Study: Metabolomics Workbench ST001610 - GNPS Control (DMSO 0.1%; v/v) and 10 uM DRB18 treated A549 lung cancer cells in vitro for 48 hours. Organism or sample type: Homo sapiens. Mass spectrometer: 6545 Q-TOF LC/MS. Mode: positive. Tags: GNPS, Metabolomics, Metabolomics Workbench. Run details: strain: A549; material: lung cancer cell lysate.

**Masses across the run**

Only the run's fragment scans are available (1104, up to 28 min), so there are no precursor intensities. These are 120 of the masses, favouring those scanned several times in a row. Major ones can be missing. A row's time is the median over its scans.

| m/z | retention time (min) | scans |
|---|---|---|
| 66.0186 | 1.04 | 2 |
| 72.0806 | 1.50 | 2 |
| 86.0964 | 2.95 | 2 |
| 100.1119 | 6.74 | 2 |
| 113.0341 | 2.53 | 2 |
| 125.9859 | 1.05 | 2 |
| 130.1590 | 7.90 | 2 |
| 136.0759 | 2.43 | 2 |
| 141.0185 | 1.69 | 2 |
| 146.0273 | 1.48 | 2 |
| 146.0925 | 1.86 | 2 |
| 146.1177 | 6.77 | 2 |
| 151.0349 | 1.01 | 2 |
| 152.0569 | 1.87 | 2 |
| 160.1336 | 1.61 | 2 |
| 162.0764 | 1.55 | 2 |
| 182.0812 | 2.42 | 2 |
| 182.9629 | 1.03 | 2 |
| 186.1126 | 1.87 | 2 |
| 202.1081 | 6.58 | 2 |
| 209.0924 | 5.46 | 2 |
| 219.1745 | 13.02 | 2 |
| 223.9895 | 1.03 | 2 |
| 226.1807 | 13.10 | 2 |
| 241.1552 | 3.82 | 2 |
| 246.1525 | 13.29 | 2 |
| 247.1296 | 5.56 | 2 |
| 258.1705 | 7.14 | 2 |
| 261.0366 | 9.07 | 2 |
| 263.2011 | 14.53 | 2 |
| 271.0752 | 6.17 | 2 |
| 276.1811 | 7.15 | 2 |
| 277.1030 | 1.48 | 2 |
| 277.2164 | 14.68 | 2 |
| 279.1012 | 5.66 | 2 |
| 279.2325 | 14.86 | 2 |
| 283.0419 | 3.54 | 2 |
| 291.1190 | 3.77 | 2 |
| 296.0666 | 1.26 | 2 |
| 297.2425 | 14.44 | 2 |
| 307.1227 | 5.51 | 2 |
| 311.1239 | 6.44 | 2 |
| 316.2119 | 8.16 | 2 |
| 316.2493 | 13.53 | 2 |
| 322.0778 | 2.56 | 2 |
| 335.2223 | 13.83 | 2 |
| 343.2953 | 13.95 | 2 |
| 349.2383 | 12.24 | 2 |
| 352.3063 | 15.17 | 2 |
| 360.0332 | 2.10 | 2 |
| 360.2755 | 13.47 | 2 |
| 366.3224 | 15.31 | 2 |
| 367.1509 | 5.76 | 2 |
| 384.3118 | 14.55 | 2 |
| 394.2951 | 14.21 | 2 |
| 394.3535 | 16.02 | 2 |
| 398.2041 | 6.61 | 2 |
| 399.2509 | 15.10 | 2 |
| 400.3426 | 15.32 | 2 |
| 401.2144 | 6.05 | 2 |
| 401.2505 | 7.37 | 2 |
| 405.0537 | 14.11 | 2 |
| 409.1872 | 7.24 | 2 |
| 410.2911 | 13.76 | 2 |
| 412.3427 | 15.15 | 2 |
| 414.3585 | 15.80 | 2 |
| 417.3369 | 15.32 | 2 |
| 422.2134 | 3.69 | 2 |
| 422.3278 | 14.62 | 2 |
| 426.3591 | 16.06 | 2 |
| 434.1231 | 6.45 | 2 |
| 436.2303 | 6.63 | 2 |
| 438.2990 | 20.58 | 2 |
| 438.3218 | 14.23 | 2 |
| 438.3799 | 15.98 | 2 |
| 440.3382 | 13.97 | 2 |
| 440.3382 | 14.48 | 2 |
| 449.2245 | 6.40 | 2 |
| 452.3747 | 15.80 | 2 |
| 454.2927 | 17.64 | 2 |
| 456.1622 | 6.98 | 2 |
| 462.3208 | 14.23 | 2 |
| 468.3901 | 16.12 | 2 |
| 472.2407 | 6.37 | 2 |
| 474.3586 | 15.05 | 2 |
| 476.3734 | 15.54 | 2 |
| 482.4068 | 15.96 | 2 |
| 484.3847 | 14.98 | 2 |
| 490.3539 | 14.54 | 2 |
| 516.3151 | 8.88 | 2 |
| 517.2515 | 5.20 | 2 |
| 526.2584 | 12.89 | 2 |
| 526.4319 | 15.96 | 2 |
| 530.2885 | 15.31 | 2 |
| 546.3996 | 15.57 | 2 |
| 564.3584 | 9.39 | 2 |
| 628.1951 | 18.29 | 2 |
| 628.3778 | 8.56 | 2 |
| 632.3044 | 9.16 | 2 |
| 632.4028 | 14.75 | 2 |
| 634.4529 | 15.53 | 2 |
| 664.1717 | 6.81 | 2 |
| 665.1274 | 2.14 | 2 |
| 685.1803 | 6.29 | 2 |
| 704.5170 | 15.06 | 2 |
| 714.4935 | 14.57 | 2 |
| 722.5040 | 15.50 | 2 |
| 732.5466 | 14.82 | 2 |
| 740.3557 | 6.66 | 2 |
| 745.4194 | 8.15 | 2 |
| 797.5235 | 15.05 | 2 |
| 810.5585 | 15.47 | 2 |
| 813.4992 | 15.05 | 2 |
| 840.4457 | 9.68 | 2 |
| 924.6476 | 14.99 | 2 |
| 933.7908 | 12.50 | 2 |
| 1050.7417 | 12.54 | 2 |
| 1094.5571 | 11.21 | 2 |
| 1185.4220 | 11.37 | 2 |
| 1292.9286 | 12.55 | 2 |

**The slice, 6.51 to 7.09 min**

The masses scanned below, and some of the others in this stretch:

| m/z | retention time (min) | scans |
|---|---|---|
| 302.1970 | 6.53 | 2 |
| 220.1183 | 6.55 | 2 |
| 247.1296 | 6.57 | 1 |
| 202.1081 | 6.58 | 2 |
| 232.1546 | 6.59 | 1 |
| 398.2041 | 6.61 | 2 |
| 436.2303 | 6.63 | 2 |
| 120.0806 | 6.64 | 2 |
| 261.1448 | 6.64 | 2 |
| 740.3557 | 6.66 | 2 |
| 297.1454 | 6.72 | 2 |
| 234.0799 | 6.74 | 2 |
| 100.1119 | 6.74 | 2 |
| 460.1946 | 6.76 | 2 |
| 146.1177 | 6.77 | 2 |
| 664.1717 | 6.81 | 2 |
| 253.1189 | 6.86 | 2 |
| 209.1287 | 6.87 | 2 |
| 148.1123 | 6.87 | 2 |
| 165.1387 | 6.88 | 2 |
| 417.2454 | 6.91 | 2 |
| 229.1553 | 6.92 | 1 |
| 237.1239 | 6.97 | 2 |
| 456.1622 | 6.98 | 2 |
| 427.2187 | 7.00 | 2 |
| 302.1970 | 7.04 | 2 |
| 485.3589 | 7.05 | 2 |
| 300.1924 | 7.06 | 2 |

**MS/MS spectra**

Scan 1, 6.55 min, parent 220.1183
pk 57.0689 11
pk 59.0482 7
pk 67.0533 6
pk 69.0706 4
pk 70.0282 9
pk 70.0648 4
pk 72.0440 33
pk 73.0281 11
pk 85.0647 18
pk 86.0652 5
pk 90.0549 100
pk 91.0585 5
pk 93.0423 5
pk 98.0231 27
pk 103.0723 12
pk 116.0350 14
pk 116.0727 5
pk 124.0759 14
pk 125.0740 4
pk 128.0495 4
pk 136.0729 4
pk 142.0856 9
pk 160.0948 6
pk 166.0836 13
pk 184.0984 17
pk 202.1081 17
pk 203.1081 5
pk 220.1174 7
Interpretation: pantothenic acid, C9H17NO5, [M+H]+, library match (level 2). SMILES CC(C)(CO)C(O)C(=O)NCCC(=O)O. (Organic oxygen compounds / Organooxygen compounds)

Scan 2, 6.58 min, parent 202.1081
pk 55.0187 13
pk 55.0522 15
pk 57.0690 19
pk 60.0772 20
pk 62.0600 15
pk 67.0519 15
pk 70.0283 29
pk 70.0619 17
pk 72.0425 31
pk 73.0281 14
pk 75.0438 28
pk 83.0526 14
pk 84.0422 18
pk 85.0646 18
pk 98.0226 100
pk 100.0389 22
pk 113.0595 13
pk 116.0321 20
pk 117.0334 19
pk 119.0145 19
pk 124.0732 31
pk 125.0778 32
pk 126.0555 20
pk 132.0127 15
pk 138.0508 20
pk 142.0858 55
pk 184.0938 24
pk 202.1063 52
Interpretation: Comes out with scan 1, and together they fit one molecule, C9H17NO5, as [M+H]+ there and [M+H-H2O]+ here. So this ion is probably C9H16NO4+.

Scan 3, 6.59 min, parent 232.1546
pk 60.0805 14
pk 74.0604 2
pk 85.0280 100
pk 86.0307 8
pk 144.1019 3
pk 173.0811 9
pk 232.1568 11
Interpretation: Characteristic ions: 85.0280 acylcarnitine marker, 60.0805 protonated trimethylamine. CAR 4:0, C11H21NO4, [M+H]+ (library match). Compound class: acylcarnitine.

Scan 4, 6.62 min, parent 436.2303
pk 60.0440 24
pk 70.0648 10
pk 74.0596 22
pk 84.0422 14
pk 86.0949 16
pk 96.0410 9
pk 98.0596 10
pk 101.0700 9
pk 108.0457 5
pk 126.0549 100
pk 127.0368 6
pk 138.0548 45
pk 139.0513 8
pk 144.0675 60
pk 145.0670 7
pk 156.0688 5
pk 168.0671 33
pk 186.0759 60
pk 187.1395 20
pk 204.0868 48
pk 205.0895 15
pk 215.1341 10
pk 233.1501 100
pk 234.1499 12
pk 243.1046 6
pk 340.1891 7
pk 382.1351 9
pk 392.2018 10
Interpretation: Likely formula C18H33N3O9 ([M+H]+, ion C18H34N3O9+). (p = 0.98). Likely class: Organooxygen compounds.
Chance of each structure for C18H33N3O9 [M+H]+:
CC(=O)NC1C(OC(C)C(N)C(=O)NC(CC(C)C)C(=O)O)OC(CO)C(O)C1O (in silico) (0.10)
CCC(C)C(NC(=O)C(N)C(C)OC1OC(CO)C(O)C(O)C1NC(C)=O)C(=O)O (in silico) (0.06)
none of these (0.84)

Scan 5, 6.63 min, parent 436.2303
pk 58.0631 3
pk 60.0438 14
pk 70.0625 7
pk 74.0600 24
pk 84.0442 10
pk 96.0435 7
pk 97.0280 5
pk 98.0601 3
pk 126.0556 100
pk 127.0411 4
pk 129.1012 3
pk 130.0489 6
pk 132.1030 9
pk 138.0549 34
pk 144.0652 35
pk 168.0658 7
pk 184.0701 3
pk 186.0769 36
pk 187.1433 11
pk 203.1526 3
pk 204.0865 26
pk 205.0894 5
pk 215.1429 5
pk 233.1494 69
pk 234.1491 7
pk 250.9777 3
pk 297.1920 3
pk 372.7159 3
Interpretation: Likely formula C18H33N3O9 ([M+H]+, ion C18H34N3O9+). (p = 0.98). Likely class: Organooxygen compounds.
Chance of each structure for C18H33N3O9 [M+H]+:
CC(=O)NC1C(OC(C)C(N)C(=O)NC(CC(C)C)C(=O)O)OC(CO)C(O)C1O (in silico) (0.10)
CCC(C)C(NC(=O)C(N)C(C)OC1OC(CO)C(O)C(O)C1NC(C)=O)C(=O)O (in silico) (0.06)
none of these (0.84)

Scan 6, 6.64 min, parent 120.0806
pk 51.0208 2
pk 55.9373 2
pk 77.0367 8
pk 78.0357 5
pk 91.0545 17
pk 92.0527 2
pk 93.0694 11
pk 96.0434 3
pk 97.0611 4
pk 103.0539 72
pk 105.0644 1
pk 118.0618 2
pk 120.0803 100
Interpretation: Ion formula C8H10N+; adduct and structure open. (p = 1.00)

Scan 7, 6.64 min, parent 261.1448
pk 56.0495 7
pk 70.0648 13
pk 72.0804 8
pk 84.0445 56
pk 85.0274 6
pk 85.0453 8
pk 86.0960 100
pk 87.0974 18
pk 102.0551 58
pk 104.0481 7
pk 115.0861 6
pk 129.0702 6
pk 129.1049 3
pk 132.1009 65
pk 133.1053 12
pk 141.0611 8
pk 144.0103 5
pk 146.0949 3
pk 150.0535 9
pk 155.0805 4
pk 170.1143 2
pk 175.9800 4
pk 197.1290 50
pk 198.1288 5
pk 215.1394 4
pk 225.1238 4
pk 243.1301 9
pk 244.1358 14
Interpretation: Likely formula C11H20N2O5 ([M+H]+, ion C11H21N2O5+). (p = 0.97). Likely class: Carboxylic acids and derivatives.
Chance of each structure for C11H20N2O5 [M+H]+:
Glu-Leu, CC(C)CC(NC(=O)C(N)CCC(=O)O)C(=O)O (0.50)
glutamylisoleucine, CCC(C)C(NC(=O)C(N)CCC(=O)O)C(=O)O (0.04)
none of these (0.46)

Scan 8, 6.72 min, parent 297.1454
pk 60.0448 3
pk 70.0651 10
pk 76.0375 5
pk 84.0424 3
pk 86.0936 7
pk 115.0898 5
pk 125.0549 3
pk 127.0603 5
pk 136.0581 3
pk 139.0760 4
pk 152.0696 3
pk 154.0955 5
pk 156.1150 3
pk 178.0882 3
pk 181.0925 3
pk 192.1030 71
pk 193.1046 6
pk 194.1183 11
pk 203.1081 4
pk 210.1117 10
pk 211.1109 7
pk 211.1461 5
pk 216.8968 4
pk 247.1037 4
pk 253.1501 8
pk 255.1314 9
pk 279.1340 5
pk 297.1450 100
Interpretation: Best ion formula, uncertain: C14H21N2O5+. A better scan would help confirm this.

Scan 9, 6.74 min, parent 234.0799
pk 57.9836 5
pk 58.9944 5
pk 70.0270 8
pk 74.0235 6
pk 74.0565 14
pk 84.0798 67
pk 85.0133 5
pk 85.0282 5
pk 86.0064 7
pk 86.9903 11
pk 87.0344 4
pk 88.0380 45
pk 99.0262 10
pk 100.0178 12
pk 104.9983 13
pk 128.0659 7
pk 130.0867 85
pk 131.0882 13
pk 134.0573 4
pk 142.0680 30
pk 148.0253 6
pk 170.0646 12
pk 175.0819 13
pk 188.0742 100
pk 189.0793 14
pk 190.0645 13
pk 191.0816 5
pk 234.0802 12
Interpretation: Likely formula C9H15NO4S ([M+H]+, ion C9H16NO4S+). (p = 0.95). Likely class: Carboxylic acids and derivatives.
Chance of each structure for C9H15NO4S [M+H]+:
CC(C)CC1(C(=O)O)NC(C(=O)O)CS1 (in silico) (0.16)
none of these (0.84)

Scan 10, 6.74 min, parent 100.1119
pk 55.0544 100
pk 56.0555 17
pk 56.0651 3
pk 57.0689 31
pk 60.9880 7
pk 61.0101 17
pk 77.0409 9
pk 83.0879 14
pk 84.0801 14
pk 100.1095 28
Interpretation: Assigned ions: 84.0801 C5H10N+, 57.0689 C4H9+, 55.0544 C4H7+. Likely formula C6H13N ([M+H]+, ion C6H14N+). (p = 0.98).
Chance of each structure for C6H13N [M+H]+:
CC1CCCCN1 (0.16)
Cyclohexylamine, NC1CCCCC1 (0.09)
3-methylpiperidine, CC1CCCNC1 (0.05)
none of these (0.70)

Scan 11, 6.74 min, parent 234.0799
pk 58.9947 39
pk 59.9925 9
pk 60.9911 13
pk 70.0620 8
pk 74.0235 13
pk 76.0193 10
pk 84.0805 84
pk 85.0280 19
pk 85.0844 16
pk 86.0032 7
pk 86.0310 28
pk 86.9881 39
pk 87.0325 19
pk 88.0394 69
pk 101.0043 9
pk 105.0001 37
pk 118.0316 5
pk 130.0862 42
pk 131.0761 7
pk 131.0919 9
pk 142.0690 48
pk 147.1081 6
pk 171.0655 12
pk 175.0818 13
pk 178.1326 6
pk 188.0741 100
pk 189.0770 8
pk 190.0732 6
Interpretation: Assigned ions: 188.0741 C8H14NO2S+, 142.0690 C7H12NS+, 88.0394 C3H6NO2+, 84.0805 C5H10N+. Likely formula C9H15NO4S ([M+H]+, ion C9H16NO4S+). (p = 0.94). Likely class: Carboxylic acids and derivatives.
Chance of each structure for C9H15NO4S [M+H]+:
CC(C)CC1(C(=O)O)NC(C(=O)O)CS1 (in silico) (0.16)
none of these (0.84)

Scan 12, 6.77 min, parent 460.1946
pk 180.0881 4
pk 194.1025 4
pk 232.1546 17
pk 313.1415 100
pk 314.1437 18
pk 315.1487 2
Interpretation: [M+H]+ of C20H25N7O6; probably 5-methyltetrahydrofolic acid, CN1c2c(nc(N)[nH]c2=O)NCC1CNc1ccc(C(=O)NC(CCC(=O)O)C(=O)O)cc1 or a near isomer. (p = 0.89).
Chance of each structure for C20H25N7O6 [M+H]+:
5-methyltetrahydrofolic acid, CN1c2c(nc(N)[nH]c2=O)NCC1CNc1ccc(C(=O)NC(CCC(=O)O)C(=O)O)cc1 (0.47)
Nc1nc2c(c(=O)[nH]1)NC(CCNc1ccc(C(=O)NC(CCC(=O)O)C(=O)O)cc1)CN2 (0.20)
none of these (0.33)

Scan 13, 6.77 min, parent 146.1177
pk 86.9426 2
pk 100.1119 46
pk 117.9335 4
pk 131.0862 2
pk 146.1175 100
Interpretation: Ion formula C7H16NO2+; adduct and structure open. (p = 1.00) Likely class: Carboxylic acids and derivatives.

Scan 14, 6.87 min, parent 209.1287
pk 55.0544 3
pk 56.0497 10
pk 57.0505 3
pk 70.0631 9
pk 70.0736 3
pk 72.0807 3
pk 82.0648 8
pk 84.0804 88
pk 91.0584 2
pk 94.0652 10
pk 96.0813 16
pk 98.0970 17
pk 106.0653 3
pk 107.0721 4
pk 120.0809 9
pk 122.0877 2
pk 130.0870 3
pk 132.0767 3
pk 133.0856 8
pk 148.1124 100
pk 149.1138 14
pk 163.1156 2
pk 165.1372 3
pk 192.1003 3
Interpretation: Fragments: 148.1124 C10H14N+, 84.0804 C5H10N+. Ion formula C11H17N2O2+; adduct and structure open. (p = 0.95)

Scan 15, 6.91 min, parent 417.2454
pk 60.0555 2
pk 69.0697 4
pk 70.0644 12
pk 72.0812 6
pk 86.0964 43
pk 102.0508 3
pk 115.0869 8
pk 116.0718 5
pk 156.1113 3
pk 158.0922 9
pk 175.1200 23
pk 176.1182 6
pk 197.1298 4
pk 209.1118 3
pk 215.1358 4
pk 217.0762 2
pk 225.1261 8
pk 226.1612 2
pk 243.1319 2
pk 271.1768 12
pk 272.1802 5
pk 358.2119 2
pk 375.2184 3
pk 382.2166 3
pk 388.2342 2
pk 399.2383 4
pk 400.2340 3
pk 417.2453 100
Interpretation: Peaks explained: 271.1768 C12H23N4O3+, 158.0922 C6H12N3O2+, 86.0964 C5H12N+, 70.0644 C4H8N+. Likely formula C17H32N6O6 ([M+H]+, ion C17H33N6O6+). (p = 0.94)

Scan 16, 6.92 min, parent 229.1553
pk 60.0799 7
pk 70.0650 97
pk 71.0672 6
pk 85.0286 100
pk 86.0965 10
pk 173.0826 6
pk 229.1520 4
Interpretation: Ion formula C11H21N2O3+; adduct and structure open. (p = 0.98)

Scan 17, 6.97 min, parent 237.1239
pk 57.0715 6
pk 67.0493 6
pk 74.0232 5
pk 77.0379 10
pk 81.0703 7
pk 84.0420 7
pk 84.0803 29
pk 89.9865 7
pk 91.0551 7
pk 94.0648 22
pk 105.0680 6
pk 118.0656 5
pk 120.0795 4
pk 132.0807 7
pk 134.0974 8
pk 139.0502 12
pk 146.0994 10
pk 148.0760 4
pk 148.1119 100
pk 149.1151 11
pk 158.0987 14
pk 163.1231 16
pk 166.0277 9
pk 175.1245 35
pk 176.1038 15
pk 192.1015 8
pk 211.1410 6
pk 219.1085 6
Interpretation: Precursor loses C2H2O3 to 163.1231. Ion formula C12H17N2O3+; adduct and structure open. (p = 1.00).
Chance of each structure for C12H18N2O4 [M+H-H2O]+:
pyrraline, NC(CCCCn1c(C=O)ccc1CO)C(=O)O (0.25)
none of these (0.75)

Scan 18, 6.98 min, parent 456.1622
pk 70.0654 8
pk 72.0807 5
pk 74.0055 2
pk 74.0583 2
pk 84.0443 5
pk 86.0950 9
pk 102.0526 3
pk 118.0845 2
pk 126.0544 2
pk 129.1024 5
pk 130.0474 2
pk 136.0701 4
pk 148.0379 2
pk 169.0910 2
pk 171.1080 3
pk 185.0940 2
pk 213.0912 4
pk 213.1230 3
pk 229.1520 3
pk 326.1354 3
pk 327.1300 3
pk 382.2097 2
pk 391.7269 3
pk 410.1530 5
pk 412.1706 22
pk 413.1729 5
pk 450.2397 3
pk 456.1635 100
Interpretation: Precursor loses CO2 to 412.1706. Low-mass fragments fit 129.1024 C6H13N2O+, 84.0443 C4H6NO+, 72.0807 C4H10N+, 70.0654 C4H8N+. Possible markers: 84.0443 (glutamate or glutamine fragment), 70.0654 (proline immonium). Formula: undetermined. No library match.

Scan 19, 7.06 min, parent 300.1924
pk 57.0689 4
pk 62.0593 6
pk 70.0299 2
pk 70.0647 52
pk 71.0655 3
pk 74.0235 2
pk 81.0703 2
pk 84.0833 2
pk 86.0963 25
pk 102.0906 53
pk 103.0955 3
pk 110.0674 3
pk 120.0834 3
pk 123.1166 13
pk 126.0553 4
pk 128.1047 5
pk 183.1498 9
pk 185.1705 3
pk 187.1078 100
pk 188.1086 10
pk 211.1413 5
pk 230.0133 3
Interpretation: Level 3: related to the [M+H]+ ion of diprotin A, CCC(C)C(N)C(=O)N1CCCC1C(=O)NC(C(=O)O)C(C)CC, with -C3H6 (-42.0470 Da). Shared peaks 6, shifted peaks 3. That gives C14H25N3O4 ([M+H]+). The link is tentative.

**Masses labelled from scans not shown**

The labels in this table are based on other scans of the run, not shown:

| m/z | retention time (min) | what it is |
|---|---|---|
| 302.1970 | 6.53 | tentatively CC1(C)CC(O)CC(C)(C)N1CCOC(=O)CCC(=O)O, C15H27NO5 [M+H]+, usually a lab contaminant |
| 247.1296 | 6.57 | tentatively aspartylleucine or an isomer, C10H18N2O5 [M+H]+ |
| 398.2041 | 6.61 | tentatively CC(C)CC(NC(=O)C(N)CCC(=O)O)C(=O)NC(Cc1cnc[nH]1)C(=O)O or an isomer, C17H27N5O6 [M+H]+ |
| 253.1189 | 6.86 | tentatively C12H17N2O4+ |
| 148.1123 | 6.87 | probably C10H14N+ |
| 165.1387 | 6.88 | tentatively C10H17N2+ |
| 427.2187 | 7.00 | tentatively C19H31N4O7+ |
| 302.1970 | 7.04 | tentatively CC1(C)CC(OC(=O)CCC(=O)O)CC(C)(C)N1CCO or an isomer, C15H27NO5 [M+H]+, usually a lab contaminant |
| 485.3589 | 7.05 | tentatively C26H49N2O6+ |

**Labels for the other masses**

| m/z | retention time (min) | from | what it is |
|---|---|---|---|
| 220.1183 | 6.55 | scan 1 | putatively pantothenic acid, C9H17NO5 [M+H]+ |
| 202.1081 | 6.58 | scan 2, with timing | probably [M+H-H2O]+ of the molecule that gives 220.1183 (putatively pantothenic acid) |
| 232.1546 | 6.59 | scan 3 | putatively CAR 4:0, C11H21NO4 [M+H]+ |
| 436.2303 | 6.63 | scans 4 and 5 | probably C18H33N3O9 [M+H]+ |
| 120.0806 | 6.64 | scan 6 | C8H10N+ |
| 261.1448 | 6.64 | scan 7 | probably C11H20N2O5 [M+H]+ |
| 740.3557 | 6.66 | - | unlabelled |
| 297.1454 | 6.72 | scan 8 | tentatively C14H21N2O5+ |
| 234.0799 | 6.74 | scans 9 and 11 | probably C9H15NO4S [M+H]+ |
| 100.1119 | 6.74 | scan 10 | probably C6H13N [M+H]+ |
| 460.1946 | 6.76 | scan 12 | likely 5-methyltetrahydrofolic acid or an isomer, C20H25N7O6 [M+H]+ |
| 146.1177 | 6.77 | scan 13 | C7H16NO2+ |
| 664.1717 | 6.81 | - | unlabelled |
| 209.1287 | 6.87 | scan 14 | C11H17N2O2+ |
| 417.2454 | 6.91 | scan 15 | probably C17H32N6O6 [M+H]+ |
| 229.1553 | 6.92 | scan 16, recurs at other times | C11H21N2O3+ (perhaps background, or a peak's tail) |
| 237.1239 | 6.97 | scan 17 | C12H17N2O3+ |
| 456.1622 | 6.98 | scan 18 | unlabelled |
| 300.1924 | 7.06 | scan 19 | probably C14H25N3O4 [M+H]+ |

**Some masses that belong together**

- At 6.55 min, 2 masses probably come from one molecule, putatively pantothenic acid (C9H17NO5): 220.1183 [M+H]+ and 202.1081 [M+H-H2O]+.